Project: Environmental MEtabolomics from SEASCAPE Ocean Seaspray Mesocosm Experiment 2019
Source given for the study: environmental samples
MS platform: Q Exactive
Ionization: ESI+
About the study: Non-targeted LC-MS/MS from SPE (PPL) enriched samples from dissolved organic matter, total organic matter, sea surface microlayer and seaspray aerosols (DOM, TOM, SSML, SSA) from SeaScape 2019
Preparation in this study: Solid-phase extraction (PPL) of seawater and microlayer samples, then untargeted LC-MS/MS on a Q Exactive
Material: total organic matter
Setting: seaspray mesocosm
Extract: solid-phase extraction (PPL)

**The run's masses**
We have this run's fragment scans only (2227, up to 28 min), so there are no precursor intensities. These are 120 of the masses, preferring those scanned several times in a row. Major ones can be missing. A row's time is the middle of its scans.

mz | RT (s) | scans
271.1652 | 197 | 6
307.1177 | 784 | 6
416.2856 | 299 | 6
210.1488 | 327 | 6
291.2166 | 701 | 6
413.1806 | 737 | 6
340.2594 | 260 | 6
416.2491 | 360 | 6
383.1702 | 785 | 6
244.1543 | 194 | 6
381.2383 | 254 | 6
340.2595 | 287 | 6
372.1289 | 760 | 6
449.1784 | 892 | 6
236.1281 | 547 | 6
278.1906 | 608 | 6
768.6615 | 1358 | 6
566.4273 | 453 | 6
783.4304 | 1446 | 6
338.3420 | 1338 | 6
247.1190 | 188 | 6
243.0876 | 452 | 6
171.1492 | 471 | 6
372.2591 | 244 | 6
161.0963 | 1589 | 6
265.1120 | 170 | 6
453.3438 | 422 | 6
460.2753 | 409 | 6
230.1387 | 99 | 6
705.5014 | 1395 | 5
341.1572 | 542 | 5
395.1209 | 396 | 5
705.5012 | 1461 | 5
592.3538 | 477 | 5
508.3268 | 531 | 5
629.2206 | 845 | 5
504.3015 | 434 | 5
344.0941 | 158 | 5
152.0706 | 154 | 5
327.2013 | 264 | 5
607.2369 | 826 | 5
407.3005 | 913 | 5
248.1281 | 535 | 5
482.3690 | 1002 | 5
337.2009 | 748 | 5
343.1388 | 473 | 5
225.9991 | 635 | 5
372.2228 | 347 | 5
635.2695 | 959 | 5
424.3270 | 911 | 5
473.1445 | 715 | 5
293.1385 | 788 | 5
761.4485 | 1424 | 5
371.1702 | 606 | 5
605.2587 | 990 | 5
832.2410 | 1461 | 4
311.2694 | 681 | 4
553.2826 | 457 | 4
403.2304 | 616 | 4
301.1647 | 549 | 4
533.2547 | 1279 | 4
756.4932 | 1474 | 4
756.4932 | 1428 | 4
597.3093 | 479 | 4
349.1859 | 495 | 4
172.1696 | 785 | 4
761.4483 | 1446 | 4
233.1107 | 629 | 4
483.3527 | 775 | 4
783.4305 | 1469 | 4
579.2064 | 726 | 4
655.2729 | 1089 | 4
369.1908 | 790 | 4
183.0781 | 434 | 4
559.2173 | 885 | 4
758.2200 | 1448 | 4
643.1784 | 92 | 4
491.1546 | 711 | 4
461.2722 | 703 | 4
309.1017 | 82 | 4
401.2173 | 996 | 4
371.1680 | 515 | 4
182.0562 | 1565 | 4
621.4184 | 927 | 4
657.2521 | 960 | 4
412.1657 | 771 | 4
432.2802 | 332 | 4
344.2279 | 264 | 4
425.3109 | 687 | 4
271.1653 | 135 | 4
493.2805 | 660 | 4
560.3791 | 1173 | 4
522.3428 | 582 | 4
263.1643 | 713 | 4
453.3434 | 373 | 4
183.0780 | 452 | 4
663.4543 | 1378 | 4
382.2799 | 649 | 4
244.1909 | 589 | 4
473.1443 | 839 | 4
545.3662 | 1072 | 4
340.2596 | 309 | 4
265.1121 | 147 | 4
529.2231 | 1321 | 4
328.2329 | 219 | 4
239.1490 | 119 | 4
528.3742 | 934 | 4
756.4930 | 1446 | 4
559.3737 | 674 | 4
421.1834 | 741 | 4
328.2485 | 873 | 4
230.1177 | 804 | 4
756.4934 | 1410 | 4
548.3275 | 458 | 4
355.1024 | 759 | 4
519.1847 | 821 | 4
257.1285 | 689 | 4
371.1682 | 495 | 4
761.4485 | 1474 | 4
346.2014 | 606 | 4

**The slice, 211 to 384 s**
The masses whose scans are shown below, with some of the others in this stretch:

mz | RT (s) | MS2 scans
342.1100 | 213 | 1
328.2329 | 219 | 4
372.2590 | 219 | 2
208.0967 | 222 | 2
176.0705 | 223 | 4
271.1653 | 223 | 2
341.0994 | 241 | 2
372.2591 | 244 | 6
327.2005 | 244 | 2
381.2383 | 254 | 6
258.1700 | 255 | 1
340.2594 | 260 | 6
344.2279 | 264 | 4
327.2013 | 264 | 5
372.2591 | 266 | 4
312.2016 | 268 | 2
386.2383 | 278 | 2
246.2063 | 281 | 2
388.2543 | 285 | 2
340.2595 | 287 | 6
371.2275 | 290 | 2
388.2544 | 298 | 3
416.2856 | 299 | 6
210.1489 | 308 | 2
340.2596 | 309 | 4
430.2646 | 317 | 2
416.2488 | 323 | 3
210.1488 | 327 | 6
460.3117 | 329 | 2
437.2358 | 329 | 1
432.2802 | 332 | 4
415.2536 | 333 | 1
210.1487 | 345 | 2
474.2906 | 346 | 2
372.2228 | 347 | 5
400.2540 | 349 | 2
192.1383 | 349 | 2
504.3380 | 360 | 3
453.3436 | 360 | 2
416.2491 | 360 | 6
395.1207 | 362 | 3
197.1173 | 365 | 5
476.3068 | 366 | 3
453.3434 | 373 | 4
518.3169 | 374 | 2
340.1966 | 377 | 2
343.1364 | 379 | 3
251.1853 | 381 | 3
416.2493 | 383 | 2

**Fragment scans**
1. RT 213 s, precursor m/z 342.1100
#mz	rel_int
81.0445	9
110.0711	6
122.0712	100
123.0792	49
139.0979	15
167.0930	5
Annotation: Fragments with one fitting formula: 139.0979 C6H11N4+, 122.0712 C6H8N3+, 110.0711 C5H8N3+, 81.0445 C4H5N2+.

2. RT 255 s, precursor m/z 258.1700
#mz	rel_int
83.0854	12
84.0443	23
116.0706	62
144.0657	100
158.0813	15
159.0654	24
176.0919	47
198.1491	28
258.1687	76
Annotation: Ion formula C13H24NO4+; adduct and structure open. Class: Carboxylic acids and derivatives.
Assigned peaks:
  83.0854 = C6H11+
  84.0443 = C4H6NO+
  116.0706 = C5H10NO2+
  144.0657 = C6H10NO3+
  158.0813 = C7H12NO3+
  159.0654 = C7H11O4+ (C6H13N lost)
  176.0919 = C7H14NO4+ (C6H10 lost)
  198.1491 = C11H20NO2+ (C2H4O2 lost)
  258.1687 = C13H24NO4+ (precursor)

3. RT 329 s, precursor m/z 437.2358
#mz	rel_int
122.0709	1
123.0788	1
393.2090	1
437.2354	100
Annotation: [M+Na]+ of C18H38O10; best candidate, uncertain: Nonaethylene glycol, OCCOCCOCCOCCOCCOCCOCCOCCOCCO.
Assigned peaks:
  123.0788 = C6H12NaO+
  393.2090 = C16H34NaO9+ (C2H4O lost)
  437.2354 = C18H38NaO10+ (precursor)
Ranked candidates for C18H38O10 [M+Na]+:
  Nonaethylene glycol, OCCOCCOCCOCCOCCOCCOCCOCCOCCO (60%)
  none of these (40%)

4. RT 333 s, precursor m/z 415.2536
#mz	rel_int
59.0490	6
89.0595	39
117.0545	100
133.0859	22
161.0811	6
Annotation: Comes out with scan 3, and the two masses fit one molecule, C18H38O10, as [M+Na]+ there and [M+H]+ here. The ion is then C18H39O10+.
Assigned peaks:
  59.0490 = C3H7O+
  89.0595 = C4H9O2+
  117.0545 = C5H9O3+
  133.0859 = C6H13O3+
  161.0811 = C7H13O4+

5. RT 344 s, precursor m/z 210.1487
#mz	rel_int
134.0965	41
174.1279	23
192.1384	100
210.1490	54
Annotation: Likely 1-[N-(2-hydroxypropyl)anilino]propan-2-ol, CC(O)CN(CC(C)O)c1ccccc1 (C12H19NO2, [M+H]+). Class: Organonitrogen compounds.
Assigned peaks:
  134.0965 = C9H12N+ (C3H8O2 lost)
  174.1279 = C12H16N+ (2 H2O lost)
  192.1384 = C12H18NO+ (H2O lost)
  210.1490 = C12H20NO2+ (precursor)
Ranked candidates for C12H19NO2 [M+H]+:
  1-[N-(2-hydroxypropyl)anilino]propan-2-ol, CC(O)CN(CC(C)O)c1ccccc1 (71%)
  1-[2-(2-hydroxypropylamino)phenyl]propan-2-ol, CC(O)CNc1ccccc1CC(C)O (4%)
  none of these (25%)

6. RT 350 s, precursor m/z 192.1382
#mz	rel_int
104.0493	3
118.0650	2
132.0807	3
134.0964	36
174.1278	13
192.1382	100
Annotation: Appears at about the same time as scan 5, and the two masses fit one molecule, C12H19NO2, as [M+H]+ there and [M+H-H2O]+ here. That would make the ion C12H18NO+.
Assigned peaks:
  104.0493 = C7H6N+ (C5H12O lost)
  118.0650 = C8H8N+ (C4H10O lost)
  132.0807 = C9H10N+ (C3H8O lost)
  134.0964 = C9H12N+ (C3H6O lost)
  174.1278 = C12H16N+ (H2O lost)
  192.1382 = C12H18NO+ (precursor)
Ranked candidates:
  2,6-dimethyl-4-phenylmorpholine, CC1CN(c2ccccc2)CC(C)O1 as [M+H]+ (17%)
  1-[N-(2-hydroxypropyl)anilino]propan-2-ol, CC(O)CN(CC(C)O)c1ccccc1 as [M+H-H2O]+ (11%)
  none of these (72%)

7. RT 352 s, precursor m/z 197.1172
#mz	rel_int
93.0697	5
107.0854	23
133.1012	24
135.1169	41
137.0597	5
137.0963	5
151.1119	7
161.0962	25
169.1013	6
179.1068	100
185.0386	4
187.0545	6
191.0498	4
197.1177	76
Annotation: C11H16O3, seen as [M+H]+. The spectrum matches Loliolide, CC1(C)CC(O)CC2(C)OC(=O)C=C12 (MSI level 2). Isomers are not excluded. (Benzofurans).
Assigned peaks:
  93.0697 = C7H9+
  107.0854 = C8H11+ (C3H6O3 lost)
  133.1012 = C10H13+ (CH2O2 + H2O lost)
  135.1169 = C10H15+ (CH2O3 lost)
  137.0597 = C8H9O2+ (C3H8O lost)
  137.0963 = C9H13O+ (C2H4O2 lost)
  151.1119 = C10H15O+ (CH2O2 lost)
  161.0962 = C11H13O+ (2 H2O lost)
  179.1068 = C11H15O2+ (H2O lost)
  197.1177 = C11H17O3+ (precursor)

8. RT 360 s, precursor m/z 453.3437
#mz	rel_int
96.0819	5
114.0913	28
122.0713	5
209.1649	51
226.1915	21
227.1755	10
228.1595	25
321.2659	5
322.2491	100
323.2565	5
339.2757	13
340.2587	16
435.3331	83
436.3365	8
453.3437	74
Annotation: Ion formula C24H45N4O4+; adduct and structure open.
Assigned peaks:
  114.0913 = C6H12NO+
  122.0713 = C6H8N3+
  209.1649 = C12H21N2O+
  226.1915 = C12H24N3O+
  227.1755 = C12H23N2O2+
  228.1595 = C12H22NO3+
  322.2491 = C18H32N3O2+
  339.2757 = C18H35N4O2+
  340.2587 = C18H34N3O3+
  435.3331 = C24H43N4O3+ (H2O lost)
  453.3437 = C24H45N4O4+ (precursor)

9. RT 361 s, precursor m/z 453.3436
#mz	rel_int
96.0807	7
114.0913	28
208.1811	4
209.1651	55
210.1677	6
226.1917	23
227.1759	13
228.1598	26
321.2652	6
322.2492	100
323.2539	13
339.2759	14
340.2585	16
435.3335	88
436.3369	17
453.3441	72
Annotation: Ion formula C24H45N4O4+; adduct and structure open. Class: Lactams.
Assigned peaks:
  96.0807 = C6H10N+
  114.0913 = C6H12NO+
  208.1811 = C12H22N3+
  209.1651 = C12H21N2O+
  226.1917 = C12H24N3O+
  227.1759 = C12H23N2O2+
  228.1598 = C12H22NO3+
  321.2652 = C18H33N4O+
  322.2492 = C18H32N3O2+
  339.2759 = C18H35N4O2+
  340.2585 = C18H34N3O3+
  435.3335 = C24H43N4O3+ (H2O lost)
  453.3441 = C24H45N4O4+ (precursor)

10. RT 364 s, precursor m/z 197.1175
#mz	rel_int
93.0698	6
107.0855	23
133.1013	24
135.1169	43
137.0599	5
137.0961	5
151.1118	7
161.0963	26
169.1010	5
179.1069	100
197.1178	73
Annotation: Putatively Loliolide (C11H16O3, [M+H]+): CC1(C)CC(O)CC2(C)OC(=O)C=C12. Belongs to Benzofurans.
Assigned peaks:
  93.0698 = C7H9+
  107.0855 = C8H11+ (C3H6O3 lost)
  133.1013 = C10H13+ (CH2O2 + H2O lost)
  135.1169 = C10H15+ (CH2O3 lost)
  137.0599 = C8H9O2+ (C3H8O lost)
  137.0961 = C9H13O+ (C2H4O2 lost)
  151.1118 = C10H15O+ (CH2O2 lost)
  161.0963 = C11H13O+ (2 H2O lost)
  179.1069 = C11H15O2+ (H2O lost)
  197.1178 = C11H17O3+ (precursor)

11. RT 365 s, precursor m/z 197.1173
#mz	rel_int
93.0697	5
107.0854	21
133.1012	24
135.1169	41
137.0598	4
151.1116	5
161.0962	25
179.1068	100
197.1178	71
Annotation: Level 2: Loliolide | C11H16O3 | [M+H]+ | CC1(C)CC(O)CC2(C)OC(=O)C=C12. Class: Organoheterocyclic compounds / Benzofurans.
Assigned peaks:
  93.0697 = C7H9+
  107.0854 = C8H11+ (C3H6O3 lost)
  133.1012 = C10H13+ (CH2O2 + H2O lost)
  135.1169 = C10H15+ (CH2O3 lost)
  137.0598 = C8H9O2+ (C3H8O lost)
  151.1116 = C10H15O+ (CH2O2 lost)
  161.0962 = C11H13O+ (2 H2O lost)
  179.1068 = C11H15O2+ (H2O lost)
  197.1178 = C11H17O3+ (precursor)

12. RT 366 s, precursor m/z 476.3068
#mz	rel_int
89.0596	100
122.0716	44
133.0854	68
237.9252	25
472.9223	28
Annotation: Best structure, with high confidence: decaethylene glycol, OCCOCCOCCOCCOCCOCCOCCOCCOCCOCCO (C20H42O11, [M+NH4]+). Class: Organooxygen compounds.
Assigned peaks:
  89.0596 = C4H9O2+ (piece *CCOCCO)
  133.0854 = C6H13O3+ (piece *CCOCCOCCO)
Ranked candidates for C20H42O11 [M+NH4]+:
  decaethylene glycol, OCCOCCOCCOCCOCCOCCOCCOCCOCCOCCO (90%)
  COC(COCCOCCOCCOCCOCCOCCOCCOCCO)OC (3%)
  none of these (7%)

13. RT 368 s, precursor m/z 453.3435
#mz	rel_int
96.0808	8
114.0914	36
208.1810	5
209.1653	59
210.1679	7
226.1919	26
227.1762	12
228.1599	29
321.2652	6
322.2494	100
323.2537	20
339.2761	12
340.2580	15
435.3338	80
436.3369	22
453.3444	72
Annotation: Ion formula C24H45N4O4+; adduct and structure open.
Assigned peaks:
  96.0808 = C6H10N+
  114.0914 = C6H12NO+
  208.1810 = C12H22N3+
  209.1653 = C12H21N2O+
  226.1919 = C12H24N3O+
  227.1762 = C12H23N2O2+
  228.1599 = C12H22NO3+
  321.2652 = C18H33N4O+
  322.2494 = C18H32N3O2+
  339.2761 = C18H35N4O2+
  435.3338 = C24H43N4O3+ (H2O lost)
  453.3444 = C24H45N4O4+ (precursor)

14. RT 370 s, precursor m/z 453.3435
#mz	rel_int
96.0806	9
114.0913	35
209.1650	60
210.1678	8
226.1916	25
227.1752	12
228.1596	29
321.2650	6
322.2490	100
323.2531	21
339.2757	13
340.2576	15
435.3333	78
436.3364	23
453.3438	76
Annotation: Ion formula C24H45N4O4+; adduct and structure open.
Assigned peaks:
  96.0806 = C6H10N+
  114.0913 = C6H12NO+
  209.1650 = C12H21N2O+
  226.1916 = C12H24N3O+
  227.1752 = C12H23N2O2+
  228.1596 = C12H22NO3+
  321.2650 = C18H33N4O+
  322.2490 = C18H32N3O2+
  339.2757 = C18H35N4O2+
  435.3333 = C24H43N4O3+ (H2O lost)
  453.3438 = C24H45N4O4+ (precursor)

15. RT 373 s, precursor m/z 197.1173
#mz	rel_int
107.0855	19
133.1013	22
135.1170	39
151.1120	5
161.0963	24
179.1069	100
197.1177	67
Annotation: Level 2: Loliolide | C11H16O3 | [M+H]+ | CC1(C)CC(O)CC2(C)OC(=O)C=C12. Class: Organoheterocyclic compounds / Benzofurans.
Assigned peaks:
  107.0855 = C8H11+ (C3H6O3 lost)
  133.1013 = C10H13+ (CH2O2 + H2O lost)
  135.1170 = C10H15+ (CH2O3 lost)
  151.1120 = C10H15O+ (CH2O2 lost)
  161.0963 = C11H13O+ (2 H2O lost)
  179.1069 = C11H15O2+ (H2O lost)
  197.1177 = C11H17O3+ (precursor)

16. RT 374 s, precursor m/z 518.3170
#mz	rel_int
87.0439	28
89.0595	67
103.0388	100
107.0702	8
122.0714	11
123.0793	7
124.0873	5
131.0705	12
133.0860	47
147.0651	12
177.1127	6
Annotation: Ion C22H48NO12+, likely [M+NH4]+ of C22H44O12; structure open. Class: Carboxylic acids and derivatives.
Assigned peaks:
  87.0439 = C4H7O2+
  89.0595 = C4H9O2+
  103.0388 = C4H7O3+
  107.0702 = C4H11O3+
  131.0705 = C6H11O3+
  133.0860 = C6H13O3+
  147.0651 = C6H11O4+
  177.1127 = C8H17O4+
Ranked candidates for C22H44O12 [M+NH4]+:
  CCOC(=O)COCCOCCOCCOCCOCCOCCOCCOCCOCCO (in silico) (20%)
  COC(=O)CCOCCOCCOCCOCCOCCOCCOCCOCCOCCO (3%)
  none of these (77%)

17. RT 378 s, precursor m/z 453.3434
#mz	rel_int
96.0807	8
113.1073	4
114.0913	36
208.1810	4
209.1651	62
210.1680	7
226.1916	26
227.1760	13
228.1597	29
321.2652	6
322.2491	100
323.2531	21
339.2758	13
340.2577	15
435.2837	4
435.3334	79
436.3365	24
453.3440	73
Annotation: Ion formula C24H45N4O4+; adduct and structure open.
Assigned peaks:
  96.0807 = C6H10N+
  113.1073 = C6H13N2+
  114.0913 = C6H12NO+
  208.1810 = C12H22N3+
  209.1651 = C12H21N2O+
  226.1916 = C12H24N3O+
  227.1760 = C12H23N2O2+
  228.1597 = C12H22NO3+
  321.2652 = C18H33N4O+
  322.2491 = C18H32N3O2+
  339.2758 = C18H35N4O2+
  435.3334 = C24H43N4O3+ (H2O lost)
  453.3440 = C24H45N4O4+ (precursor)

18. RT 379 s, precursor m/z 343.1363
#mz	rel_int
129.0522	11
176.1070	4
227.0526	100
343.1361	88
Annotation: Ion C14H24NaO8+, likely [M+Na]+ of C14H24O8; structure open.
Assigned peaks:
  129.0522 = C4H10NaO3+
  227.0526 = C8H12NaO6+
  343.1361 = C14H24NaO8+ (precursor)

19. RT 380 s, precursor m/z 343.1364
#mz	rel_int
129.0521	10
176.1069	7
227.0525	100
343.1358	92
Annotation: Ion C14H24NaO8+, likely [M+Na]+ of C14H24O8; structure open.
Assigned peaks:
  129.0521 = C4H10NaO3+
  227.0525 = C8H12NaO6+
  343.1358 = C14H24NaO8+ (precursor)

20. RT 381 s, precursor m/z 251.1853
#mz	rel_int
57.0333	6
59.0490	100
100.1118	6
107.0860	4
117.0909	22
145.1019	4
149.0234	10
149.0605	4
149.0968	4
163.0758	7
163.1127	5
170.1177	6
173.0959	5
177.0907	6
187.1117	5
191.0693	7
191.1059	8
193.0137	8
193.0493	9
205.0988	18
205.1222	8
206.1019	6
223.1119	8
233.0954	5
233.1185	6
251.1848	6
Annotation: Ion C12H27O5+, likely [M+H]+ of C12H26O5; structure open. Class: Organooxygen compounds.
Assigned peaks:
  57.0333 = C3H5O+
  59.0490 = C3H7O+
  107.0860 = C8H11+
  117.0909 = C6H13O2+
  149.0968 = C10H13O+
  163.1127 = C11H15O+
  251.1848 = C12H27O5+ (precursor)
Ranked candidates for C12H26O5 [M+H]+:
  Tetrapropylene glycol, CC(O)COC(C)COC(C)COC(C)CO (48%)
  CC(O)COCC(C)OC(C)COCC(C)O (7%)
  CC(O)COC(C)COCC(C)OCC(C)O (4%)
  1-[2-[2-(2-hydroxypropoxy)propoxy]propoxy]propan-2-ol, CC(O)COCC(C)OCC(C)OCC(C)O (4%)
  none of these (37%)

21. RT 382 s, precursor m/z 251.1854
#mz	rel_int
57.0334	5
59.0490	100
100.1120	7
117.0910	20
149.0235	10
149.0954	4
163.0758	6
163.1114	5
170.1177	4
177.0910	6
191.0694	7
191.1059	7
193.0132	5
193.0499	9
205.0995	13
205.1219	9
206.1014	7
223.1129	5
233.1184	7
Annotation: Ion C12H27O5+, likely [M+H]+ of C12H26O5; structure open. Class: Organooxygen compounds.
Assigned peaks:
  57.0334 = C3H5O+
  59.0490 = C3H7O+
  117.0910 = C6H13O2+
  149.0954 = C10H13O+
  163.1114 = C11H15O+
Ranked candidates for C12H26O5 [M+H]+:
  Tetrapropylene glycol, CC(O)COC(C)COC(C)COC(C)CO (48%)
  CC(O)COCC(C)OC(C)COCC(C)O (7%)
  CC(O)COC(C)COCC(C)OCC(C)O (4%)
  1-[2-[2-(2-hydroxypropoxy)propoxy]propoxy]propan-2-ol, CC(O)COCC(C)OCC(C)OCC(C)O (4%)
  none of these (37%)

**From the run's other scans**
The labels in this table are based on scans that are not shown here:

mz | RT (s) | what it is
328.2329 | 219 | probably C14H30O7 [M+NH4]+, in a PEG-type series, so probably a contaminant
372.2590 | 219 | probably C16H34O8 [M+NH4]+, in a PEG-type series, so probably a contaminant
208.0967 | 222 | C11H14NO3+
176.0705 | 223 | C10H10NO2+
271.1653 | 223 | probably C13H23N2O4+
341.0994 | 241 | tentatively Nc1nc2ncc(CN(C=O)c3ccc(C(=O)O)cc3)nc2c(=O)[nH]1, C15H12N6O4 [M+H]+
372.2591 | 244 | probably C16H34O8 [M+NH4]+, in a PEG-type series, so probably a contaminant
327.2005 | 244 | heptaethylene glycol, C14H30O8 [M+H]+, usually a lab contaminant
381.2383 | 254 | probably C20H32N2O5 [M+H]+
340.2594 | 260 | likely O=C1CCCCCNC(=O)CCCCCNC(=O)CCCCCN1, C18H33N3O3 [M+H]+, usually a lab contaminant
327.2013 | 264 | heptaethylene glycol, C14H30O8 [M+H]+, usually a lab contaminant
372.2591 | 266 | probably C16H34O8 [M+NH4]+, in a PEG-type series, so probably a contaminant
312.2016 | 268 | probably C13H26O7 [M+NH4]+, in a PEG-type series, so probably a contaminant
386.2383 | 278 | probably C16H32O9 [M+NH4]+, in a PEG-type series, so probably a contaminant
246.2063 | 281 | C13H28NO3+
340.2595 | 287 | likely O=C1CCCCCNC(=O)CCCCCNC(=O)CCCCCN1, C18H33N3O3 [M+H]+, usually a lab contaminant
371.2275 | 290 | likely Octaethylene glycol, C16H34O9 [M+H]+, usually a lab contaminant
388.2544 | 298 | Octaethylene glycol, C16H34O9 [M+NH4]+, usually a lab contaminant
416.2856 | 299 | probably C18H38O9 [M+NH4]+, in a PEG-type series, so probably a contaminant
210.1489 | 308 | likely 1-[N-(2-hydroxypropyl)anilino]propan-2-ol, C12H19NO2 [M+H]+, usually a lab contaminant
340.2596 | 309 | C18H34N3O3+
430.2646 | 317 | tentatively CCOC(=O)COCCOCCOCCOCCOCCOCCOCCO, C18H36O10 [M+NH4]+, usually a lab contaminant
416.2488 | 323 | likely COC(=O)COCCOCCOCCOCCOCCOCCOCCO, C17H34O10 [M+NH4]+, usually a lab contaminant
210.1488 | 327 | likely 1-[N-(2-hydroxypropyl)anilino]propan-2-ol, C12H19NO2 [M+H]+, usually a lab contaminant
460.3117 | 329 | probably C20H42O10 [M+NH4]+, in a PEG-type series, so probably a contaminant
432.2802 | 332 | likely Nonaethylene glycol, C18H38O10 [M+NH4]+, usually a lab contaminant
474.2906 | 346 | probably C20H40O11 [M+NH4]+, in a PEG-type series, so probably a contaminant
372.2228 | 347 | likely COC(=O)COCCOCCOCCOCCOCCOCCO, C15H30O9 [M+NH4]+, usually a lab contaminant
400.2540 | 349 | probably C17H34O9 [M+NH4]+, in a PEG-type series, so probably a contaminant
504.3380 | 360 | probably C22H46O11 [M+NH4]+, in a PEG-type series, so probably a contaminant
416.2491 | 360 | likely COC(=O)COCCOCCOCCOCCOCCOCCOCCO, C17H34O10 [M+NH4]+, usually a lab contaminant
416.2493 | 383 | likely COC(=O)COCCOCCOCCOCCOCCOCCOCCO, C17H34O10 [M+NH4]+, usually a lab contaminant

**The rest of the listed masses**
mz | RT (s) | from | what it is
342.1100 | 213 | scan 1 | unlabelled
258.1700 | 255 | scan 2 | C13H24NO4+
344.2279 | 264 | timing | probably [M+NH4]+ of the molecule that gives 327.2013 (heptaethylene glycol), usually a lab contaminant
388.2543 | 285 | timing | probably [M+NH4]+ of the molecule that gives 371.2275 (likely Octaethylene glycol), usually a lab contaminant
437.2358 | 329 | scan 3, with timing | probably [M+Na]+ of the molecule that gives 432.2802 (likely Nonaethylene glycol), usually a lab contaminant
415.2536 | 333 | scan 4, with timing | probably [M+H]+ of the molecule that gives 432.2802 (likely Nonaethylene glycol), usually a lab contaminant
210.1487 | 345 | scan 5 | likely 1-[N-(2-hydroxypropyl)anilino]propan-2-ol, C12H19NO2 [M+H]+, usually a lab contaminant
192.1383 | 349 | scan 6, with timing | probably [M+H-H2O]+ of the molecule that gives 210.1487 (likely 1-[N-(2-hydroxypropyl)anilino]propan-2-ol), usually a lab contaminant
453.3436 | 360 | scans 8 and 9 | C24H45N4O4+
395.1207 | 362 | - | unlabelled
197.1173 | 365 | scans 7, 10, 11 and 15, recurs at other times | putatively Loliolide, C11H16O3 [M+H]+ (perhaps background, or a peak's tail)
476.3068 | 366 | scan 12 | decaethylene glycol, C20H42O11 [M+NH4]+, usually a lab contaminant
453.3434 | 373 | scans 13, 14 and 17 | C24H45N4O4+
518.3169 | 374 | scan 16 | probably C22H44O12 [M+NH4]+, in a PEG-type series, so probably a contaminant
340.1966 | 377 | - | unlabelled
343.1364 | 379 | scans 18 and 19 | probably C14H24O8 [M+Na]+
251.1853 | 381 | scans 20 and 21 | probably C12H26O5 [M+H]+

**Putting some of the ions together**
- At 264 s, 2 masses probably come from one molecule, heptaethylene glycol (C14H30O8), usually a lab contaminant: 327.2013 [M+H]+ and 344.2279 [M+NH4]+.
- At 290 s, 2 masses probably come from one molecule, likely Octaethylene glycol (C16H34O9), usually a lab contaminant: 371.2275 [M+H]+ and 388.2543 [M+NH4]+.
- At 332 s, 3 masses probably come from one molecule, likely Nonaethylene glycol (C18H38O10), usually a lab contaminant: 432.2802 [M+NH4]+, 415.2536 [M+H]+ and 437.2358 [M+Na]+.
- At 345 s, 2 masses probably come from one molecule, likely 1-[N-(2-hydroxypropyl)anilino]propan-2-ol (C12H19NO2), usually a lab contaminant: 210.1487 [M+H]+ and 192.1383 [M+H-H2O]+.